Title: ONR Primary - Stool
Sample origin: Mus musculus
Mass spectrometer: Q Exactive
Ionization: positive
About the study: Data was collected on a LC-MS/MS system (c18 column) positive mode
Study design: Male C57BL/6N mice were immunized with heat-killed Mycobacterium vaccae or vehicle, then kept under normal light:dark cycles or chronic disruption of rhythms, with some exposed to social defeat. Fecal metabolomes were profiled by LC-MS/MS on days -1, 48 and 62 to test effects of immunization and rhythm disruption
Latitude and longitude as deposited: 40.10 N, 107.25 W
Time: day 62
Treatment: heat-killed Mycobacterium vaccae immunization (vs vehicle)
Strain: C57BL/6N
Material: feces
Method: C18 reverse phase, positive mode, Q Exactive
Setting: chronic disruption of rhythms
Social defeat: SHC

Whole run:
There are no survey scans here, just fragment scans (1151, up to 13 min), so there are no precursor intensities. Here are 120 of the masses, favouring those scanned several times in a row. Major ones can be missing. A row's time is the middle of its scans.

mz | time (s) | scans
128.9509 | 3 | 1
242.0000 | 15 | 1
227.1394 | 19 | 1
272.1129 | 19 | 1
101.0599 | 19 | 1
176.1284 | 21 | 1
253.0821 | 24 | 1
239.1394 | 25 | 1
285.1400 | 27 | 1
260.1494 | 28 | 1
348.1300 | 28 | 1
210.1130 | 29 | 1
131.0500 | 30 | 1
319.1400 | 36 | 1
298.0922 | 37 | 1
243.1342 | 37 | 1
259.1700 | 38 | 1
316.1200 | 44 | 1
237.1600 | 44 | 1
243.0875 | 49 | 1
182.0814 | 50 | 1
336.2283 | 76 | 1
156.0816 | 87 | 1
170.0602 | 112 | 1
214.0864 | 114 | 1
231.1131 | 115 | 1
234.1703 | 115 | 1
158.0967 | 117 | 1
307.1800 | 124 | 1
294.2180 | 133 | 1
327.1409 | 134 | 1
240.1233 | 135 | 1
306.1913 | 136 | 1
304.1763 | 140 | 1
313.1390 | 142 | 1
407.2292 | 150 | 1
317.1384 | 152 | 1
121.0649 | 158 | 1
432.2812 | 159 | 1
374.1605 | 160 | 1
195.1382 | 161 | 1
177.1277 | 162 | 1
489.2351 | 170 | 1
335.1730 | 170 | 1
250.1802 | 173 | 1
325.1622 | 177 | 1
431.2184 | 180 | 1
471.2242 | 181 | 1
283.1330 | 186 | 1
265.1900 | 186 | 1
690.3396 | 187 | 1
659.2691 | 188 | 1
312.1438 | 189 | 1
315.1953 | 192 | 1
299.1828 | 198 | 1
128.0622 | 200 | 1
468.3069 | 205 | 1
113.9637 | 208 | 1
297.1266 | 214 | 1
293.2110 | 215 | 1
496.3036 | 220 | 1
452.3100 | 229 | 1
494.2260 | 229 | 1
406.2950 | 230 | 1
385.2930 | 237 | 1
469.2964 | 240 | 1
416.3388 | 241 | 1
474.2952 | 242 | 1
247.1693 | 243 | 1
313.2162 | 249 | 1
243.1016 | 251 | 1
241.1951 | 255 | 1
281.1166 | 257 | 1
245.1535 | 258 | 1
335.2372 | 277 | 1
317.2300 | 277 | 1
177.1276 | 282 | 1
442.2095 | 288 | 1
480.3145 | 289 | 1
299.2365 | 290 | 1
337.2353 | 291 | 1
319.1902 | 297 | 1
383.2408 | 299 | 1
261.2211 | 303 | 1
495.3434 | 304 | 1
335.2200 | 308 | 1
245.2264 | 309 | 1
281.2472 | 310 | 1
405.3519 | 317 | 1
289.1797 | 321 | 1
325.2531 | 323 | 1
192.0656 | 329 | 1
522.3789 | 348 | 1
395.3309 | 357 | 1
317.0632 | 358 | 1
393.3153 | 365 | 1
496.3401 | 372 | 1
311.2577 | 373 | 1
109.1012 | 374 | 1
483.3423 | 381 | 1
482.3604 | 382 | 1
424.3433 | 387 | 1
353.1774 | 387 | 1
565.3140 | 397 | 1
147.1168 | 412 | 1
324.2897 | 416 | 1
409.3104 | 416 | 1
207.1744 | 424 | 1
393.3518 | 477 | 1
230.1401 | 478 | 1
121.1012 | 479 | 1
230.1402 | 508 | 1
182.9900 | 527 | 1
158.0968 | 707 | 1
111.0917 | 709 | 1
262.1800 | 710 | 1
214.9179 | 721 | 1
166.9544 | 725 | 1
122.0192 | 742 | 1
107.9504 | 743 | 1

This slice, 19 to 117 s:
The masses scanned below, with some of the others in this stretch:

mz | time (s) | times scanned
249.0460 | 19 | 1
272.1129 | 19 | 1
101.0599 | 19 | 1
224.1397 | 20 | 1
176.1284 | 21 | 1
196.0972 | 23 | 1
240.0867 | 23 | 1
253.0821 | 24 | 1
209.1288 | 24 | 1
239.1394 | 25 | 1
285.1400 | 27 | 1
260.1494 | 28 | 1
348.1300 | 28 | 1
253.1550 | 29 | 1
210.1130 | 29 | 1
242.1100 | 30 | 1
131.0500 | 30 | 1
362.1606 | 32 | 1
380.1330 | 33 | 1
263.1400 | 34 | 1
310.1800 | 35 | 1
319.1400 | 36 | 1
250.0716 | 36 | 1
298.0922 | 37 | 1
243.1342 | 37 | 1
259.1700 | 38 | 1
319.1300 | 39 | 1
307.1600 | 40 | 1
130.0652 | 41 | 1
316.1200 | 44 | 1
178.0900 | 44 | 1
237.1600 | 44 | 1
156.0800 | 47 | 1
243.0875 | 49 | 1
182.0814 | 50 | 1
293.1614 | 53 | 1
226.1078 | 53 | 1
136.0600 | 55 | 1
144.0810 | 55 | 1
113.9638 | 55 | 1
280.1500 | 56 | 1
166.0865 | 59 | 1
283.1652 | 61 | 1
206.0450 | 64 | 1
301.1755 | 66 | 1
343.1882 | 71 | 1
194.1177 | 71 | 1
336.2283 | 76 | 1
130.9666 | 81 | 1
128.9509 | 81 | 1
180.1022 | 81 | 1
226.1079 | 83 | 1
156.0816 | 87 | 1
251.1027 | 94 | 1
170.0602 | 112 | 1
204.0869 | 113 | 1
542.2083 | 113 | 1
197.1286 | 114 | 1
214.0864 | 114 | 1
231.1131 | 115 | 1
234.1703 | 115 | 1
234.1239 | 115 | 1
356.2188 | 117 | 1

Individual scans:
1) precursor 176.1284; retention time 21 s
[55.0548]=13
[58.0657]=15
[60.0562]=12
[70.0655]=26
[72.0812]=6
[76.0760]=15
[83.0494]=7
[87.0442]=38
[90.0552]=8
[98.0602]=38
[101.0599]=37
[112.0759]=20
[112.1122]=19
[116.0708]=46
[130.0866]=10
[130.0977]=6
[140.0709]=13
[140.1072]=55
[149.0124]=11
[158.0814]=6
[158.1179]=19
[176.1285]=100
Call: Likely formula C8H17NO3 ([M+H]+, ion C8H18NO3+).
Assigned peaks: 55.0548 = C4H7+ loss of C4H11NO3; 58.0657 = C3H8N+ loss of C5H10O3; 70.0655 = C4H8N+ loss of C4H10O3; 72.0812 = C4H10N+ loss of C4H8O3; 76.0760 = C3H10NO+ loss of C5H8O2; 83.0494 = C5H7O+; 87.0442 = C4H7O2+ loss of C4H11NO; 90.0552 = C3H8NO2+ loss of C5H10O; 98.0602 = C5H8NO+; 101.0599 = C5H9O2+ loss of C3H9NO; 112.0759 = C6H10NO+; 112.1122 = C7H14N+ loss of CH2O2 + H2O; 116.0708 = C5H10NO2+ loss of C3H8O; 130.0866 = C6H12NO2+ loss of C2H6O; 140.1072 = C8H14NO+ loss of 2 H2O; 158.1179 = C8H16NO2+ loss of H2O; 176.1285 = precursor

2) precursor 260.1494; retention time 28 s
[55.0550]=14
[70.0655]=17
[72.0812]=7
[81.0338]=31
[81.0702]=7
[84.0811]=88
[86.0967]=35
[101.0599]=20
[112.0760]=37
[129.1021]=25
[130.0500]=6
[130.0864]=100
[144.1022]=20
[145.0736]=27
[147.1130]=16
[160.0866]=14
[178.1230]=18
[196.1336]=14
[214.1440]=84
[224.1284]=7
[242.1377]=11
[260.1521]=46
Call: Ion formula probably C12H22NO5+.
Assigned peaks: 55.0550 = C4H7+; 70.0655 = C4H8N+ loss of C8H14O5; 72.0812 = C4H10N+ loss of C8H12O5; 81.0338 = C5H5O+ loss of C7H17NO4; 81.0702 = C6H9+ loss of C6H13NO5; 84.0811 = C5H10N+ loss of C7H12O5; 86.0967 = C5H12N+ loss of C7H10O5; 101.0599 = C5H9O2+ loss of C7H13NO3; 112.0760 = C6H10NO+ loss of C6H12O4; 130.0500 = C5H8NO3+ loss of C7H14O2; 130.0864 = C6H12NO2+ loss of C6H10O3; 144.1022 = C7H14NO2+ loss of C5H8O3; 178.1230 = C11H16NO+; 196.1336 = C11H18NO2+ loss of CH2O2 + H2O; 214.1440 = C11H20NO3+ loss of CH2O2; 224.1284 = C12H18NO3+ loss of 2 H2O; 260.1521 = precursor

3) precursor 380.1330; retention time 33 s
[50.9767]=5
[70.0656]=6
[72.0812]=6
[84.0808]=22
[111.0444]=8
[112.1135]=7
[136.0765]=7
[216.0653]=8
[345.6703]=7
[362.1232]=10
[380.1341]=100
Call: Tentative formulas, best first: C18H22NO8+ 0.84. If C18H22NO8+: fragment formulas: 362.1232 C18H20NO7+, 216.0653 C12H10NO3+, 136.0765 C8H10NO+, 111.0444 C6H7O2+, 84.0808 C5H10N+, 72.0812 C4H10N+, 70.0656 C4H8N+. Mass differences fit H2O to 362.1232.

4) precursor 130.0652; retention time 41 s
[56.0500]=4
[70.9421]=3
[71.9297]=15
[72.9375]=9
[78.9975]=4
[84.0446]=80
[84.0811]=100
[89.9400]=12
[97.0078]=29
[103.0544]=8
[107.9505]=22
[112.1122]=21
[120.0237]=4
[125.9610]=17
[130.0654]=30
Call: Ion formula probably C9H8N+. Possibly formed in the source. Much of the strong signal is not assigned to this ion.

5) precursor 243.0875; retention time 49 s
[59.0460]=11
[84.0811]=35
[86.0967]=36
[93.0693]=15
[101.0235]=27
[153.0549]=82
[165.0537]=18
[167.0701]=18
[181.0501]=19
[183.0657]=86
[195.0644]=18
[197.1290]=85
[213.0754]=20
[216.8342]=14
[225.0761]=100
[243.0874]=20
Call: Mass differences fit H2O to 225.0761, C2H4O2 to 183.0657. By mass alone: 153.0549 C8H9O3+, 101.0235 C4H5O3+, 93.0693 C7H9+, 84.0811 C5H10N+.

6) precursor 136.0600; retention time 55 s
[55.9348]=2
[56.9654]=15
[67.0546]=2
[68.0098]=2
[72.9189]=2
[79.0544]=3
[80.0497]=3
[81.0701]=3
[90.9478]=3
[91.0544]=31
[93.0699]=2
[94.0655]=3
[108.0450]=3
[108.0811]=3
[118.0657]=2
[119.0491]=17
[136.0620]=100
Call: By mass alone: 67.0546 C5H7+.

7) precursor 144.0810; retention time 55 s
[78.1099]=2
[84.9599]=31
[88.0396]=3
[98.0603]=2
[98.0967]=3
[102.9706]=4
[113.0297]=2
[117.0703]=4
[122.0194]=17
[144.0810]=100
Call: Ion formula probably C10H10N+.

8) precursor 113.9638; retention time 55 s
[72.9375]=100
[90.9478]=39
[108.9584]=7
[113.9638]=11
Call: Reads as iron adduct ion (FeC2H4NO+).

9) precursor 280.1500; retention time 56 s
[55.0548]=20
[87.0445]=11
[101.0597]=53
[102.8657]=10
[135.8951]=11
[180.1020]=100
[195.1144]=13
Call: By mass alone: 101.0597 C5H9O2+, 87.0445 C4H7O2+, 55.0548 C4H7+.

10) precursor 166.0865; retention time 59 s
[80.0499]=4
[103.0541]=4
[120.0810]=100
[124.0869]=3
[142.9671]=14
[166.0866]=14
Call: Likely Phenylalanine, NC(Cc1ccccc1)C(=O)O (C9H11NO2, [M+H]+).
Assigned peaks: 120.0810 = C8H10N+ phenylalanine immonium; 166.0866 = precursor
Ranked candidates for C9H11NO2 [M+H]+: 90% Phenylalanine, NC(Cc1ccccc1)C(=O)O; 10% not listed

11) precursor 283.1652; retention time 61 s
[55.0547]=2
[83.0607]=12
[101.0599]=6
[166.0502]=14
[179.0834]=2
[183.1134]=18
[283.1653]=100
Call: Ion formula probably C14H23N2O4+.
Assigned peaks: 55.0547 = C4H7+; 83.0607 = C4H7N2+; 101.0599 = C5H9O2+ loss of C9H14N2O2; 166.0502 = C8H8NO3+ loss of C6H15NO; 183.1134 = C9H15N2O2+ loss of C5H8O2; 283.1653 = precursor
Ranked candidates for C14H23N2O4 [M]+: 16% Cc1n(CCCCC(=O)O)cc[n+]1CCCCC(=O)O (in silico); 84% not listed

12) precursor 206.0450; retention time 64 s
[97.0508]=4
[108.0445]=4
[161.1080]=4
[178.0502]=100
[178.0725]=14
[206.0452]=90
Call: Likely formula C10H7NO4 ([M+H]+, ion C10H8NO4+).
Assigned peaks: 108.0445 = C6H6NO+ loss of C4H2O3; 178.0502 = C9H8NO3+ loss of CO; 206.0452 = precursor
Ranked candidates for C10H7NO4 [M+H]+: 41% xanthurenic acid, O=C(O)c1cc(O)c2cccc(O)c2n1; 59% not listed

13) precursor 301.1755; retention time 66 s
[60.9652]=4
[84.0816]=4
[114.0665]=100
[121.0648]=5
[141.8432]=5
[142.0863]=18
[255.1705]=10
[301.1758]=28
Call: Ion formula probably C14H25N2O5+. Another ion of the same compound would help confirm this.

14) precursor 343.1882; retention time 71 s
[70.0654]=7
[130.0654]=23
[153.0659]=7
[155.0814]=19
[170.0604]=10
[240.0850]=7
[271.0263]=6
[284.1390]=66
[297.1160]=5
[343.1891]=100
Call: Tentatively NC(N)=NCCCC1NC(=O)C(Cc2c[nH]c3ccccc23)NC1=O or a related isomer (C17H22N6O2, [M+H]+).
Assigned peaks: 70.0654 = C4H8N+; 130.0654 = C9H8N+; 153.0659 = C7H9N2O2+ loss of C10H14N4; 155.0814 = C7H11N2O2+ loss of C10H12N4; 170.0604 = C11H8NO+ loss of C6H15N5O; 284.1390 = C16H18N3O2+ loss of CH5N3; 343.1891 = precursor

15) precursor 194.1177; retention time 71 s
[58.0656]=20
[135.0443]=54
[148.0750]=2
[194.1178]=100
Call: [M]+ of C11H16NO2; best candidate, uncertain: (4-carboxyphenyl)methyl-trimethylazanium, C[N+](C)(C)Cc1ccc(C(=O)O)cc1.
Assigned peaks: 58.0656 = C3H8N+ loss of C8H8O2; 135.0443 = C8H7O2+ loss of C3H9N; 194.1178 = precursor
Ranked candidates for C11H16NO2 [M]+: 58% (4-carboxyphenyl)methyl-trimethylazanium, C[N+](C)(C)Cc1ccc(C(=O)O)cc1; 6% (3-carboxyphenyl)methyl-trimethylazanium, C[N+](C)(C)Cc1cccc(C(=O)O)c1; 36% not listed

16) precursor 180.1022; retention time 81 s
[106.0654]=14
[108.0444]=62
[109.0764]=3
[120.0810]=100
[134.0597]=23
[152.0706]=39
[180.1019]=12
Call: Composition C10H14NO2+; not identified further.
Assigned peaks: 106.0654 = C7H8N+ loss of C3H6O2; 108.0444 = C6H6NO+ loss of C4H8O; 120.0810 = C8H10N+ loss of C2H4O2; 134.0597 = C8H8NO+ loss of C2H6O; 152.0706 = C8H10NO2+ loss of C2H4; 180.1019 = precursor

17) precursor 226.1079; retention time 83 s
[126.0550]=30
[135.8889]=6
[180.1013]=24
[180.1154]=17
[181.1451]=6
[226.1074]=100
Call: Composition C11H16NO4+; not identified further.
Assigned peaks: 126.0550 = C6H8NO2+ loss of C5H8O2; 180.1013 = C10H14NO2+ loss of CH2O2; 226.1074 = precursor

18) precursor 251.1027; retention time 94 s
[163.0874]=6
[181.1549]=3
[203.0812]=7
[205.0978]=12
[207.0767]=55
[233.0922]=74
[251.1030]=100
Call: Composition C12H15N2O4+; not identified further.
Assigned peaks: 163.0874 = C9H11N2O+ loss of C3H4O3; 203.0812 = C11H11N2O2+ loss of CH4O2; 205.0978 = C11H13N2O2+ loss of CH2O2; 207.0767 = C10H11N2O3+ loss of C2H4O; 233.0922 = C12H13N2O3+ loss of H2O; 251.1030 = precursor

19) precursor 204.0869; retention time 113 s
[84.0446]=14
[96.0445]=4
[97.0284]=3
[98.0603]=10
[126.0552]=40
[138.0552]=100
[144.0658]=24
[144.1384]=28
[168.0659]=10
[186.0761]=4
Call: Composition C8H14NO5+; not identified further.
Assigned peaks: 84.0446 = C4H6NO+ loss of C4H8O4; 98.0603 = C5H8NO+ loss of C3H6O4; 126.0552 = C6H8NO2+ loss of C2H6O3; 138.0552 = C7H8NO2+; 144.0658 = C6H10NO3+ loss of C2H4O2; 168.0659 = C8H10NO3+ loss of 2 H2O; 186.0761 = C8H12NO4+ loss of H2O

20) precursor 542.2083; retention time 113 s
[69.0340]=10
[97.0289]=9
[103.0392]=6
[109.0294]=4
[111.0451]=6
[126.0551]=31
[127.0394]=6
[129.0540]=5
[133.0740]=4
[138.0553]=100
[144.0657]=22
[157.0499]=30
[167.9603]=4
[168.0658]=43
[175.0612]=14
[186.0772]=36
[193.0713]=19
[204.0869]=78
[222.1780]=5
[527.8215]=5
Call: Composition C21H36NO15+; not identified further.
Assigned peaks: 69.0340 = C4H5O+; 97.0289 = C5H5O2+; 103.0392 = C4H7O3+; 109.0294 = C6H5O2+; 111.0451 = C6H7O2+; 126.0551 = C6H8NO2+; 127.0394 = C6H7O3+; 129.0540 = C6H9O3+; 138.0553 = C7H8NO2+; 144.0657 = C6H10NO3+; 157.0499 = C7H9O4+; 168.0658 = C8H10NO3+; 175.0612 = C7H11O5+; 186.0772 = C8H12NO4+; 193.0713 = C7H13O6+; 204.0869 = C8H14NO5+

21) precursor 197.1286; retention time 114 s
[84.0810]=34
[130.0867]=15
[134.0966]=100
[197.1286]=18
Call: Composition C10H17N2O2+; not identified further. Likely class: Carboxylic acids and derivatives.
Assigned peaks: 84.0810 = C5H10N+ loss of C5H7NO2; 130.0867 = C6H12NO2+ loss of C4H5N; 134.0966 = C9H12N+ loss of CH5NO2; 197.1286 = precursor

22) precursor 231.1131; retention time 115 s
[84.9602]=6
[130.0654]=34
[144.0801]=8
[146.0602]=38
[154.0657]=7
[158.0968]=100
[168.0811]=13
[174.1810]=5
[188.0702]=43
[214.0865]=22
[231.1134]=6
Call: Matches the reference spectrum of Tetrahydroharman-3-carboxylic acid. Formula C13H14N2O2, ion [M+H]+, structure CC1NC(C(=O)O)Cc2c1[nH]c1ccccc21. Regioisomers cannot be ruled out by MS2.
Assigned peaks: 130.0654 = C9H8N+ indolylmethyl (quinolinium); 144.0801 = C10H10N+ loss of C3H5NO2; 146.0602 = C9H8NO+ loss of C4H7NO; 154.0657 = C11H8N+ loss of C2H7NO2; 158.0968 = C11H12N+ loss of C2H3NO2; 168.0811 = C12H10N+ loss of CH5NO2; 188.0702 = C11H10NO2+ loss of C2H5N; 214.0865 = C13H12NO2+ loss of NH3; 231.1134 = precursor

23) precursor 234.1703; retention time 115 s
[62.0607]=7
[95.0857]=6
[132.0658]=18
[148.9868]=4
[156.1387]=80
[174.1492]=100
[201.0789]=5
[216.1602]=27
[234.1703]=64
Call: Likely formula C11H23NO4 ([M+H]+, ion C11H24NO4+).
Assigned peaks: 62.0607 = C2H8NO+ loss of C9H16O3; 95.0857 = C7H11+; 132.0658 = C5H10NO3+ loss of C6H14O; 156.1387 = C9H18NO+ loss of C2H6O3; 174.1492 = C9H20NO2+ loss of C2H4O2; 216.1602 = C11H22NO3+ loss of H2O; 234.1703 = precursor
Ranked candidates for C11H23NO4 [M+H]+: 10% CCCCCC(O)C(CC(=O)O)NCCO (in silico); 90% not listed

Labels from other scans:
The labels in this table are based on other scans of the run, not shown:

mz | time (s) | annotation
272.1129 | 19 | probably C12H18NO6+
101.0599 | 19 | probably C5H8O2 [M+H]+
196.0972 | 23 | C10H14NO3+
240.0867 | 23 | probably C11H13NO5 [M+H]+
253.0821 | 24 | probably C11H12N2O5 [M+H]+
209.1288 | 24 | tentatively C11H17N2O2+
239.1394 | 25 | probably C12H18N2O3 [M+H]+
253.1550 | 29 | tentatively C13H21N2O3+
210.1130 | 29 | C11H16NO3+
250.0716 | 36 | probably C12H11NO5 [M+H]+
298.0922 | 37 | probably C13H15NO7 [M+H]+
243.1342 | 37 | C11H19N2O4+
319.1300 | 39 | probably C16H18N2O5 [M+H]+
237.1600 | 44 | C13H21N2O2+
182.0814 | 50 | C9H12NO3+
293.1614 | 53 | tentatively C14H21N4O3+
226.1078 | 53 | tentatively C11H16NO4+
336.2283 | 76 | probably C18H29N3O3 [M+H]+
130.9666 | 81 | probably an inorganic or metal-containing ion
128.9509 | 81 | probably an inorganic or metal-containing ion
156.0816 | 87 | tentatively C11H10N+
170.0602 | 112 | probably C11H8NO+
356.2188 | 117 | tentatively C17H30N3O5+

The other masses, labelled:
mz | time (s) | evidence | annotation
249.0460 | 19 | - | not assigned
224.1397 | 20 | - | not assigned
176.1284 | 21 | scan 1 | probably C8H17NO3 [M+H]+
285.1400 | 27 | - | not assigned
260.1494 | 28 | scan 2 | tentatively C12H22NO5+
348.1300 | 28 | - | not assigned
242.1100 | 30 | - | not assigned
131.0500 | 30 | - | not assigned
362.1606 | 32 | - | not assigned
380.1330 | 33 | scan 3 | not assigned
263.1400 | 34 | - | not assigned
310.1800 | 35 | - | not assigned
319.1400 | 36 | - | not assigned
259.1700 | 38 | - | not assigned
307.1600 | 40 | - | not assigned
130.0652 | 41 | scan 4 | tentatively C9H8N+ (the spectrum may be mixed)
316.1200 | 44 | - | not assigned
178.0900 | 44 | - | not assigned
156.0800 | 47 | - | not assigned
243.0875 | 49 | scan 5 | not assigned
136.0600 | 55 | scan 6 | not assigned
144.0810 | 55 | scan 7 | tentatively C10H10N+
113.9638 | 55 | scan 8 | probably an iron adduct ion
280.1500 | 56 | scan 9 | not assigned
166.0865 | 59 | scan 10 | likely Phenylalanine, C9H11NO2 [M+H]+
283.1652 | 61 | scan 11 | tentatively C14H23N2O4+
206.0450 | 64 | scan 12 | probably C10H7NO4 [M+H]+
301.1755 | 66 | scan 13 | tentatively C14H25N2O5+
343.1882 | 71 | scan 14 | tentatively NC(N)=NCCCC1NC(=O)C(Cc2c[nH]c3ccccc23)NC1=O or an isomer, C17H22N6O2 [M+H]+
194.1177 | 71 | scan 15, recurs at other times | tentatively (4-carboxyphenyl)methyl-trimethylazanium, C11H16NO2 [M]+, usually a lab contaminant (perhaps background, or a peak's tail)
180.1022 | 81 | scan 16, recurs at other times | C10H14NO2+ (perhaps background, or a peak's tail)
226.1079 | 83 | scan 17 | C11H16NO4+
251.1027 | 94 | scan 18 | C12H15N2O4+
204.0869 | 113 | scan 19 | C8H14NO5+
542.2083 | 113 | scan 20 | C21H36NO15+
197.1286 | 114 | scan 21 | C10H17N2O2+
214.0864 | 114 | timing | probably [M+H-NH3]+ of the molecule that gives 231.1131 (putatively Tetrahydroharman-3-carboxylic acid)
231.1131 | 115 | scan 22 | putatively Tetrahydroharman-3-carboxylic acid, C13H14N2O2 [M+H]+
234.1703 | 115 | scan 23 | probably C11H23NO4 [M+H]+
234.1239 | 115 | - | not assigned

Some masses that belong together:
- At 115 s, 2 masses probably come from one molecule, putatively Tetrahydroharman-3-carboxylic acid (C13H14N2O2): 231.1131 [M+H]+ and 214.0864 [M+H-NH3]+.